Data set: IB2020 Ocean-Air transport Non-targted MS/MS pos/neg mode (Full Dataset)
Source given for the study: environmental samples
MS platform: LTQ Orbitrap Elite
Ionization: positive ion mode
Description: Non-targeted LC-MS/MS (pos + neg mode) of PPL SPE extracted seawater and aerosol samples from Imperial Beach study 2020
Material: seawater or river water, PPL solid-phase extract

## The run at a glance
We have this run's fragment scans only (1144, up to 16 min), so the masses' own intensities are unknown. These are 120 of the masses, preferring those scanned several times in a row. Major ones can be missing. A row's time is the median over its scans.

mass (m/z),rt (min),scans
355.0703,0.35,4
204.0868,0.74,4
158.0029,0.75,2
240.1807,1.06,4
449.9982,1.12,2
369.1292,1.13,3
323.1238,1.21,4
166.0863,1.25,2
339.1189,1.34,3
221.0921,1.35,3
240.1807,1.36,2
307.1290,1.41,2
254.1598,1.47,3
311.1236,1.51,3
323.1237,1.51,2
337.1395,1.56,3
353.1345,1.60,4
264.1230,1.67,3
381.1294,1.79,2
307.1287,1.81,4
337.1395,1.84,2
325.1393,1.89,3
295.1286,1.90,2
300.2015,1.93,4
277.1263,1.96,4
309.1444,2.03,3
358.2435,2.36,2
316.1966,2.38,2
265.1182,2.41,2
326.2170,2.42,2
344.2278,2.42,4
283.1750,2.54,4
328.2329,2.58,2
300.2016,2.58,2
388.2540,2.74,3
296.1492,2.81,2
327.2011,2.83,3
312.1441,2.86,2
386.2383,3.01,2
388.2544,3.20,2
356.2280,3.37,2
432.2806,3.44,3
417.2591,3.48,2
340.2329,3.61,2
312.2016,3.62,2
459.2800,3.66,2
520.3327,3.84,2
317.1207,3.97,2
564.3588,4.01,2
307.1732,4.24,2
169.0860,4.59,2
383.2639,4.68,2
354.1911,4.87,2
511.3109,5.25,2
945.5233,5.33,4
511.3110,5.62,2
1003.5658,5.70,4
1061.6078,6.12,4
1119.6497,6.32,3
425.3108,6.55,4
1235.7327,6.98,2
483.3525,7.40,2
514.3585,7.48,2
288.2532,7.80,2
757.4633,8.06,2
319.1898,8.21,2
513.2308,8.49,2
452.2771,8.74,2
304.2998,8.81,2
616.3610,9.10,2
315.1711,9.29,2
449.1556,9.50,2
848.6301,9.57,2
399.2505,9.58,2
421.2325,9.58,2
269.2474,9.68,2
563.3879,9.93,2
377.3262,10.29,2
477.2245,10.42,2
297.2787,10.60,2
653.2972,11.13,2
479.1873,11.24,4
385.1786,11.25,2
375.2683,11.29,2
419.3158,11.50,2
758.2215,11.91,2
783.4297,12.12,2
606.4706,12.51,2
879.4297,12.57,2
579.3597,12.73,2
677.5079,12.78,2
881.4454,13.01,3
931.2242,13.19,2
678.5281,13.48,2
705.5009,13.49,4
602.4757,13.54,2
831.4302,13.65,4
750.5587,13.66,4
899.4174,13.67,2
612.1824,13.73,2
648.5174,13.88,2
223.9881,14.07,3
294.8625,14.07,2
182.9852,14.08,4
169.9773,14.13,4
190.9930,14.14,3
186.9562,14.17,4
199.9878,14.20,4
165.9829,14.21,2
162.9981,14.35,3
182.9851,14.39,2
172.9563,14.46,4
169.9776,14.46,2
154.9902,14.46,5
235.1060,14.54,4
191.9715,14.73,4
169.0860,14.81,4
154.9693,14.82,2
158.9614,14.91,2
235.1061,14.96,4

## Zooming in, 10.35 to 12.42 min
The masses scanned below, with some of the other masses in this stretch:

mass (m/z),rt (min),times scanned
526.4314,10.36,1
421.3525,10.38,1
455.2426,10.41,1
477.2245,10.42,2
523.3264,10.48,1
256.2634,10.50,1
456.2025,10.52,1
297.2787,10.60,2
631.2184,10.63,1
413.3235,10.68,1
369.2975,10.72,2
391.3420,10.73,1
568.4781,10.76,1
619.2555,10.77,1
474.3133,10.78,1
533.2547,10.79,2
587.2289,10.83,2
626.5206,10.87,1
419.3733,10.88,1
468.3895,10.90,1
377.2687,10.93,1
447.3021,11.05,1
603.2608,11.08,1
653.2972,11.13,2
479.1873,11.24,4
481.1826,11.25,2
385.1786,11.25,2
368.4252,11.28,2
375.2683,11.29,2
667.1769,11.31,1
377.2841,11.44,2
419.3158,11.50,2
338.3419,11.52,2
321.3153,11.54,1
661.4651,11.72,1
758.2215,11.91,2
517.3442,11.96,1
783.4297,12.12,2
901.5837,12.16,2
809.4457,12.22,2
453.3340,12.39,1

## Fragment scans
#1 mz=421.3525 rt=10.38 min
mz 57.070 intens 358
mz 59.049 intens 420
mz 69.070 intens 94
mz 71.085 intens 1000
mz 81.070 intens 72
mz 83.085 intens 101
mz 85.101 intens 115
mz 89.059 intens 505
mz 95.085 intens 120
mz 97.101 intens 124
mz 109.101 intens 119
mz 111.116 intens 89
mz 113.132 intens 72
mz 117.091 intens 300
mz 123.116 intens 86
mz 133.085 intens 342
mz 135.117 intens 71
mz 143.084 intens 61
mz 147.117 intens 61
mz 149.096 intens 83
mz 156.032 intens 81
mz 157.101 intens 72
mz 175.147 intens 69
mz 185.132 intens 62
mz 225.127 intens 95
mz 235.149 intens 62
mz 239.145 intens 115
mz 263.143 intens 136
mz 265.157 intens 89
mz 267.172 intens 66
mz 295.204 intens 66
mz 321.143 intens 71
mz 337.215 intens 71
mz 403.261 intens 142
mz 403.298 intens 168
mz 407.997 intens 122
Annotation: C23H49O6+; most likely C23H48O6 as [M+H]+. No structure assigned. A better scan would help confirm this.
Candidates for C23H48O6 [M+H]+, with the chance of each:
- 2-[2-[2-[2-(2-tridecoxyethoxy)ethoxy]ethoxy]ethoxy]ethanol, CCCCCCCCCCCCCOCCOCCOCCOCCOCCO, p=0.43
- other, p=0.57

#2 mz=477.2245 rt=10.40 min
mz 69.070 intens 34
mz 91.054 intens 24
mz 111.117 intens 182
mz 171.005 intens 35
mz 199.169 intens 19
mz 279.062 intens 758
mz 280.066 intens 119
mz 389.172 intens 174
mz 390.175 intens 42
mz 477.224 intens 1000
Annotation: Tentatively CC(C)C(=O)OCC(C)(C)C(OC(=O)c1ccccc1C(=O)OCc1ccccc1)C(C)C or a related isomer (C27H34O6, [M+Na]+). Likely class: Benzene and substituted derivatives.

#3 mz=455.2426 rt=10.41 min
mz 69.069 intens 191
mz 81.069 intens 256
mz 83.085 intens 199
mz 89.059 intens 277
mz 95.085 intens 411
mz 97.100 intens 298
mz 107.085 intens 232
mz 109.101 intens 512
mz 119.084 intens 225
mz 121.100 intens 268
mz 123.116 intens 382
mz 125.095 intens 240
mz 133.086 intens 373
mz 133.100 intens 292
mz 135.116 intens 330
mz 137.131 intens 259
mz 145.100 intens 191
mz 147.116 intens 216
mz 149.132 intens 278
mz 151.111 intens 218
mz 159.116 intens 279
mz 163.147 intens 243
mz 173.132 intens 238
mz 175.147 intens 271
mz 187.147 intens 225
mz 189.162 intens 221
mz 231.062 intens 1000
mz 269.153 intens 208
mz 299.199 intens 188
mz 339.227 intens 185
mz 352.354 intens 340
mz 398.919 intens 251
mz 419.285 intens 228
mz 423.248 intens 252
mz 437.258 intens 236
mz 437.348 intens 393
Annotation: Elutes with scan 2, and the two masses fit one molecule, C27H34O6, as [M+Na]+ there and [M+H]+ here. So this ion is probably C27H35O6+.

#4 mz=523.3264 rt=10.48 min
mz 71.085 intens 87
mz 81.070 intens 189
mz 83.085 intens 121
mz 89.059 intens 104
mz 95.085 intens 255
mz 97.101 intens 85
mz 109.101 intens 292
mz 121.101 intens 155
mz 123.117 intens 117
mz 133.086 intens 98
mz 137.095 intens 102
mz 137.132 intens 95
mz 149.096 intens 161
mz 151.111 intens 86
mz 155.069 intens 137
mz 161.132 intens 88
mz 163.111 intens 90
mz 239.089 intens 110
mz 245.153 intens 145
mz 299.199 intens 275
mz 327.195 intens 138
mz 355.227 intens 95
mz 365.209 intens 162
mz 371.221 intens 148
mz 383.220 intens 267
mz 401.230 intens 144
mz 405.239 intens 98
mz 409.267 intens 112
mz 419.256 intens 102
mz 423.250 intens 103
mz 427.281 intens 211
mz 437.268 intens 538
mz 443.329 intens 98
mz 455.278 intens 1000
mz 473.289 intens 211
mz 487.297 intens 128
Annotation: C29H47O8+; most likely C29H46O8 as [M+H]+. No structure assigned.

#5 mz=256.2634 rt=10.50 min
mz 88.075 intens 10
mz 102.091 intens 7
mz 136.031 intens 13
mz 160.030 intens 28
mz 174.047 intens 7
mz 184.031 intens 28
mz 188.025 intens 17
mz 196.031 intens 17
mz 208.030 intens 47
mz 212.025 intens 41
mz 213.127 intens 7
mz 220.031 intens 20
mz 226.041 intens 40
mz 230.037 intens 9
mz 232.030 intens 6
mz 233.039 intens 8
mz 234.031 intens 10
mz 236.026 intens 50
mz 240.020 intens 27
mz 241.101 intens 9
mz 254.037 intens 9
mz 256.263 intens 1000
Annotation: Ion formula probably C16H34NO+. A better scan would help confirm this.

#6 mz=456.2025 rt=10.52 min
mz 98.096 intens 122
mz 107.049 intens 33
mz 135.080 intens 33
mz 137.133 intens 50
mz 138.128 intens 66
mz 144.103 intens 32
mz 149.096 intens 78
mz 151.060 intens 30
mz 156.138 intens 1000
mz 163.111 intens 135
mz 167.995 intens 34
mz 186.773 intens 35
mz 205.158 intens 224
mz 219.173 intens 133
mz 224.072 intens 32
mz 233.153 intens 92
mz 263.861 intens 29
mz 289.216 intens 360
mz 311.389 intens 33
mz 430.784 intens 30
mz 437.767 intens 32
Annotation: Ion formula probably C26H34NO2S2+. A better scan would help confirm this.

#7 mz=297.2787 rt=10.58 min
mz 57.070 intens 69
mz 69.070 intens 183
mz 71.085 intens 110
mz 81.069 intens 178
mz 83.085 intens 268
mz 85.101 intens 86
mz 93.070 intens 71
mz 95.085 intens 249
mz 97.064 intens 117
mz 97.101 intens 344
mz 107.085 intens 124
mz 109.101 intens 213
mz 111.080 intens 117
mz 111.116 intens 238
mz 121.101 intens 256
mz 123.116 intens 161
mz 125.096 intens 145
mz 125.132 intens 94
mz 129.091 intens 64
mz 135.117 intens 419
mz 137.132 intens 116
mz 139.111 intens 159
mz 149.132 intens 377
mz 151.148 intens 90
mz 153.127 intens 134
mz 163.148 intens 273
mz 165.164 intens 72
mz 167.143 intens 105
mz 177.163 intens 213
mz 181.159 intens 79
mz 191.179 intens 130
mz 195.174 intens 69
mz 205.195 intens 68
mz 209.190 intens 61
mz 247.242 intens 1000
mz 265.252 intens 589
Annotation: Mass differences fit CH4O to 265.252. Fragment formulas: 265.252 C18H33O+, 247.242 C18H31+. C19H37O2+; most likely C19H36O2 as [M+H]+. No structure assigned.

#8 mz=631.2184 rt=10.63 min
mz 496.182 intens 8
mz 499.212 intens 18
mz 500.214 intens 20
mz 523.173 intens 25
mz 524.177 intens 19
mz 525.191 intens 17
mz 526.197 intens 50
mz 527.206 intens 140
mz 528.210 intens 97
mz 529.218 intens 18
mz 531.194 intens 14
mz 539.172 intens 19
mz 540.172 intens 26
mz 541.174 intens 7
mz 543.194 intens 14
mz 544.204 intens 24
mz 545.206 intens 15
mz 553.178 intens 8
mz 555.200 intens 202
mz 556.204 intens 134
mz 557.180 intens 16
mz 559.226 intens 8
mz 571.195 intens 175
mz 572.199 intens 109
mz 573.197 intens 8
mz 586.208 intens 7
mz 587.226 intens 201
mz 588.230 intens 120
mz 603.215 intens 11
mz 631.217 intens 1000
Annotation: Mass differences fit CO2 to 587.226, C2H4O2 to 571.195. C36H31N4O7+; most likely C36H30N4O7 as [M+H]+. No structure assigned.
Candidates for C36H30N4O7 [M+H]+, with the chance of each:
- C=CC1=C(C(=O)OC)c2cc3[nH]c(cc4nc(c5c6[nH]c(cc1n2)c(C)c6C(=O)C5C(=O)OC)C(C=CC(=O)O)=C4C)c(C)c3C=C, p=0.22
- other, p=0.78

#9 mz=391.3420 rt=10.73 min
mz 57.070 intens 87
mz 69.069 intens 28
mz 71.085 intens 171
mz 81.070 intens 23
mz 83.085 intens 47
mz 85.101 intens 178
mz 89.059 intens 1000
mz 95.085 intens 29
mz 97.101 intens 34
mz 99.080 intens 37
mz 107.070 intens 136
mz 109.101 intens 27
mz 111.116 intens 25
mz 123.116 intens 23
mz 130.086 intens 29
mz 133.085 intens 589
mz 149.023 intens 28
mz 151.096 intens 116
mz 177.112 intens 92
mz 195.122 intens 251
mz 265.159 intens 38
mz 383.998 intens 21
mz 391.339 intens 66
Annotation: Tentatively 2-[2-[2-(2-tetradecoxyethoxy)ethoxy]ethoxy]ethanol, CCCCCCCCCCCCCCOCCOCCOCCOCCO or a related isomer (C22H46O5, [M+H]+).

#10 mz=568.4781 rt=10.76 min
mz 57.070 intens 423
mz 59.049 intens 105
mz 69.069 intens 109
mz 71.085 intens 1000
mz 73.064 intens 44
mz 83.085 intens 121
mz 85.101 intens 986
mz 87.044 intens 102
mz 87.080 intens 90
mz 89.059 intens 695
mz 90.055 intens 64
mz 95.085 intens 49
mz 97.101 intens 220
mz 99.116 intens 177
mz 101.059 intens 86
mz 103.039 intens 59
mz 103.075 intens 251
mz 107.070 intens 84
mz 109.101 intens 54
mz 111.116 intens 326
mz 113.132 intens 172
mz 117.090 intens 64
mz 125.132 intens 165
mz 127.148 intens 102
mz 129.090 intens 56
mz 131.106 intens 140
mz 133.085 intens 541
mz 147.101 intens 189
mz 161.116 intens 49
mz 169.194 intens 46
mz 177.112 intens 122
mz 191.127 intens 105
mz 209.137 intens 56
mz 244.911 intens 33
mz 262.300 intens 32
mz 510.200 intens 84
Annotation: Assigned ions: 111.116 C8H15+, 103.075 C5H11O2+, 97.101 C7H13+, 85.101 C6H13+, 71.085 C5H11+, 57.070 C4H9+. C30H66NO8+; most likely C30H62O8 as [M+NH4]+. No structure assigned. Likely class: Organooxygen compounds.
Candidates for C30H62O8 [M+NH4]+, with the chance of each:
- CCCCCCCCCCCCCOCC(C)OCC(C)OCC(C)OCCOCCOCCOCCO, p=0.20
- CCCCCCCCCCCCCOCCOCCOCCOCCOCCOCCOCCOC(C)C, p=0.05
- other, p=0.75

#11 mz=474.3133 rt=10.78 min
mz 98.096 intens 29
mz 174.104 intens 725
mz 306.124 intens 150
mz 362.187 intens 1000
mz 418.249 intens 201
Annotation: Mass differences fit C4H8 to 418.249. Ion formula probably C28H45NO3P+. Likely class: Benzene and substituted derivatives. A better scan would help confirm this.
Candidates for C28H44NO3P [M+H]+, with the chance of each:
- CC(C)(C)c1ccc(OP(N)(=O)Oc2ccc(C(C)(C)C)cc2C(C)(C)C)c(C(C)(C)C)c1 (in silico), p=0.11
- other, p=0.89

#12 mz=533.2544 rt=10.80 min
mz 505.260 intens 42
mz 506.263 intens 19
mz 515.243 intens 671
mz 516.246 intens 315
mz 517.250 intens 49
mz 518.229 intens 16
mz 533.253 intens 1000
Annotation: Mass differences fit H2O to 515.243. Ion formula probably C33H33N4O3+.

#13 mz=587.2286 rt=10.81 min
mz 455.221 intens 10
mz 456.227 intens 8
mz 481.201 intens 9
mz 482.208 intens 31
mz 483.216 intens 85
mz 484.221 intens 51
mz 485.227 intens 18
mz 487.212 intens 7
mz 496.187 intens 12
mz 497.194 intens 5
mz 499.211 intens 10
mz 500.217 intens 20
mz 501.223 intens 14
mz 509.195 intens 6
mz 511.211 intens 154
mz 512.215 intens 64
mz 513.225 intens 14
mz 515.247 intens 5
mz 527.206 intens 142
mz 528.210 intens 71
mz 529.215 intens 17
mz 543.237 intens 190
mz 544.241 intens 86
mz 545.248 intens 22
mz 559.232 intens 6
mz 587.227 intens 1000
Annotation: Mass differences fit CO2 to 543.237, C2H4O2 to 527.206. Ion formula probably C35H31N4O5+. A better scan would help confirm this.
Candidates for C35H30N4O5 [M+H]+, with the chance of each:
- C=CC1=C(C)c2cc3[nH]c(c(C=CC(=O)O)c3C)c3c4nc(cc5[nH]c(cc1n2)c(C)c5C=C)C(C)=C4C(=O)C3C(=O)OC, p=0.27
- other, p=0.73

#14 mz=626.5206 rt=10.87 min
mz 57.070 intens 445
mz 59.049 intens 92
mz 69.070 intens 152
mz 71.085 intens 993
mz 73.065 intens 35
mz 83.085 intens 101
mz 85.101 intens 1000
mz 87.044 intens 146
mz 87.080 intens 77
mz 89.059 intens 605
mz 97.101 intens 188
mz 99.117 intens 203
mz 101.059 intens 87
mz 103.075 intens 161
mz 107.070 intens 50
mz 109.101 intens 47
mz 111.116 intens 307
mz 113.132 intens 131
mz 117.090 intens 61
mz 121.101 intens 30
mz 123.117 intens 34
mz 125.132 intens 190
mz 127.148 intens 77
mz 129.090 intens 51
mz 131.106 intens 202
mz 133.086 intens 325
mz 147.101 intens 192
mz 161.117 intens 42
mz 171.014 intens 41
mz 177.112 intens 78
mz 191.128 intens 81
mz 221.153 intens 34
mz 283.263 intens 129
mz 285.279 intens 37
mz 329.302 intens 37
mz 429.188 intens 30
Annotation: C33H72NO9+; most likely C33H68O9 as [M+NH4]+. No structure assigned.
Candidates for C33H68O9 [M+NH4]+, with the chance of each:
- CCCCCCCCCCCCCOCC(C)OCC(C)OCC(C)OCC(C)OCCOCCOCCOCCO, p=0.22
- CCCCCCCCCCCCCCOCC(C)OCC(C)OCC(C)OCCOCCOCCOCCOCCO, p=0.07
- CCCCCCCCCCCCOCC(C)OCC(C)OCC(C)OCC(C)OCC(C)OCCOCCOCCO, p=0.04
- other, p=0.67

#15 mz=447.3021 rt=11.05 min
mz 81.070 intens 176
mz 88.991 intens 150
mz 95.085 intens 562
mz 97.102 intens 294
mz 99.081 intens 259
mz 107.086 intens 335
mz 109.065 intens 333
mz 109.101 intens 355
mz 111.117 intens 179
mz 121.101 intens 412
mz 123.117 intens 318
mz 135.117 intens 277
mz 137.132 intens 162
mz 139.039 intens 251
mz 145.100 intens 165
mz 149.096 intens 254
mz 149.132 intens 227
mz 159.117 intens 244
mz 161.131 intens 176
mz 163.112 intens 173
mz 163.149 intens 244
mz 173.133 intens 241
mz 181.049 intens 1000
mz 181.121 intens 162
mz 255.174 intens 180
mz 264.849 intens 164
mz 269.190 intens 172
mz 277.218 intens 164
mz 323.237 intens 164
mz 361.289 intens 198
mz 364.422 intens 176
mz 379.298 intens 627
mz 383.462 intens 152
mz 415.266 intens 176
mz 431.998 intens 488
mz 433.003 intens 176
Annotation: By mass alone: 149.132 C11H17+, 123.117 C9H15+, 99.081 C6H11O+, 95.085 C7H11+, 81.070 C6H9+. Formula: undetermined. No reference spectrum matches.

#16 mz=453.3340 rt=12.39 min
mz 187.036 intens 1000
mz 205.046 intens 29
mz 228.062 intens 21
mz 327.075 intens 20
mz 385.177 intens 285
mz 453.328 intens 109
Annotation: Ranked ion formulas (unconfirmed): C23H50O6P+ 0.33. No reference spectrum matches.

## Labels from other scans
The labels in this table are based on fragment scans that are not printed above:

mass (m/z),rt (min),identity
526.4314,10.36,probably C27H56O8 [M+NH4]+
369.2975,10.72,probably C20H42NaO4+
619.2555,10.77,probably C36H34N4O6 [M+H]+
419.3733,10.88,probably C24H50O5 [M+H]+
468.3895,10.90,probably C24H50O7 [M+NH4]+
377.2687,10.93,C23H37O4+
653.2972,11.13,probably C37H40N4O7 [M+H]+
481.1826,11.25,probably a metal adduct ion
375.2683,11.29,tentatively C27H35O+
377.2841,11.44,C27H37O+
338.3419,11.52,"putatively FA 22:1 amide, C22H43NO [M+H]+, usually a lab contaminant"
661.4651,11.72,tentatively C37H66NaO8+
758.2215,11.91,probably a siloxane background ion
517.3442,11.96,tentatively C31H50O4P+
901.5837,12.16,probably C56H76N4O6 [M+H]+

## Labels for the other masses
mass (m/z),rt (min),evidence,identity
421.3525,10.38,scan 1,probably C23H48O6 [M+H]+
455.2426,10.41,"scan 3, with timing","probably [M+H]+ of the molecule that gives 477.2245 (C27H34O6), usually a lab contaminant"
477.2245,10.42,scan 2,"tentatively CC(C)C(=O)OCC(C)(C)C(OC(=O)c1ccccc1C(=O)OCc1ccccc1)C(C)C or an isomer, C27H34O6 [M+Na]+, usually a lab contaminant"
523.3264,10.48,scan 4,probably C29H46O8 [M+H]+
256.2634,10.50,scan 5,tentatively C16H34NO+
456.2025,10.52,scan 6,tentatively C26H34NO2S2+
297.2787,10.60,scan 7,probably C19H36O2 [M+H]+
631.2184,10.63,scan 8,probably C36H30N4O7 [M+H]+
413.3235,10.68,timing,"probably [M+Na]+ of the molecule that gives 391.3420 (C22H46O5), usually a lab contaminant"
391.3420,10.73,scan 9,"tentatively 2-[2-[2-(2-tetradecoxyethoxy)ethoxy]ethoxy]ethanol or an isomer, C22H46O5 [M+H]+, usually a lab contaminant"
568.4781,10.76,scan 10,probably C30H62O8 [M+NH4]+
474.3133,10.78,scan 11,tentatively C28H45NO3P+
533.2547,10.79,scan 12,tentatively C33H33N4O3+
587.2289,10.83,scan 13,tentatively C35H31N4O5+
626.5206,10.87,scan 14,probably C33H68O9 [M+NH4]+
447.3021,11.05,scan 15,unlabelled
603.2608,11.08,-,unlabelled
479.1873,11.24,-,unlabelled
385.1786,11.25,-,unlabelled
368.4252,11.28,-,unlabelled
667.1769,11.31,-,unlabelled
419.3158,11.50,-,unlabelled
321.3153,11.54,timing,"probably [M+H-NH3]+ of the molecule that gives 338.3419 (putatively FA 22:1 amide), usually a lab contaminant"
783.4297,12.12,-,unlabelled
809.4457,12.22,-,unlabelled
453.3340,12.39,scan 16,unlabelled

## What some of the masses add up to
- At 10.42 min, 2 masses probably come from one molecule, tentatively CC(C)C(=O)OCC(C)(C)C(OC(=O)c1ccccc1C(=O)OCc1ccccc1)C(C)C or an isomer (C27H34O6), usually a lab contaminant: 477.2245 [M+Na]+ and 455.2426 [M+H]+.
- At 10.73 min, 2 masses probably come from one molecule, tentatively 2-[2-[2-(2-tetradecoxyethoxy)ethoxy]ethoxy]ethanol or an isomer (C22H46O5), usually a lab contaminant: 391.3420 [M+H]+ and 413.3235 [M+Na]+.
- At 11.52 min, 2 masses probably come from one molecule, putatively FA 22:1 amide (C22H43NO), usually a lab contaminant: 338.3419 [M+H]+ and 321.3153 [M+H-NH3]+.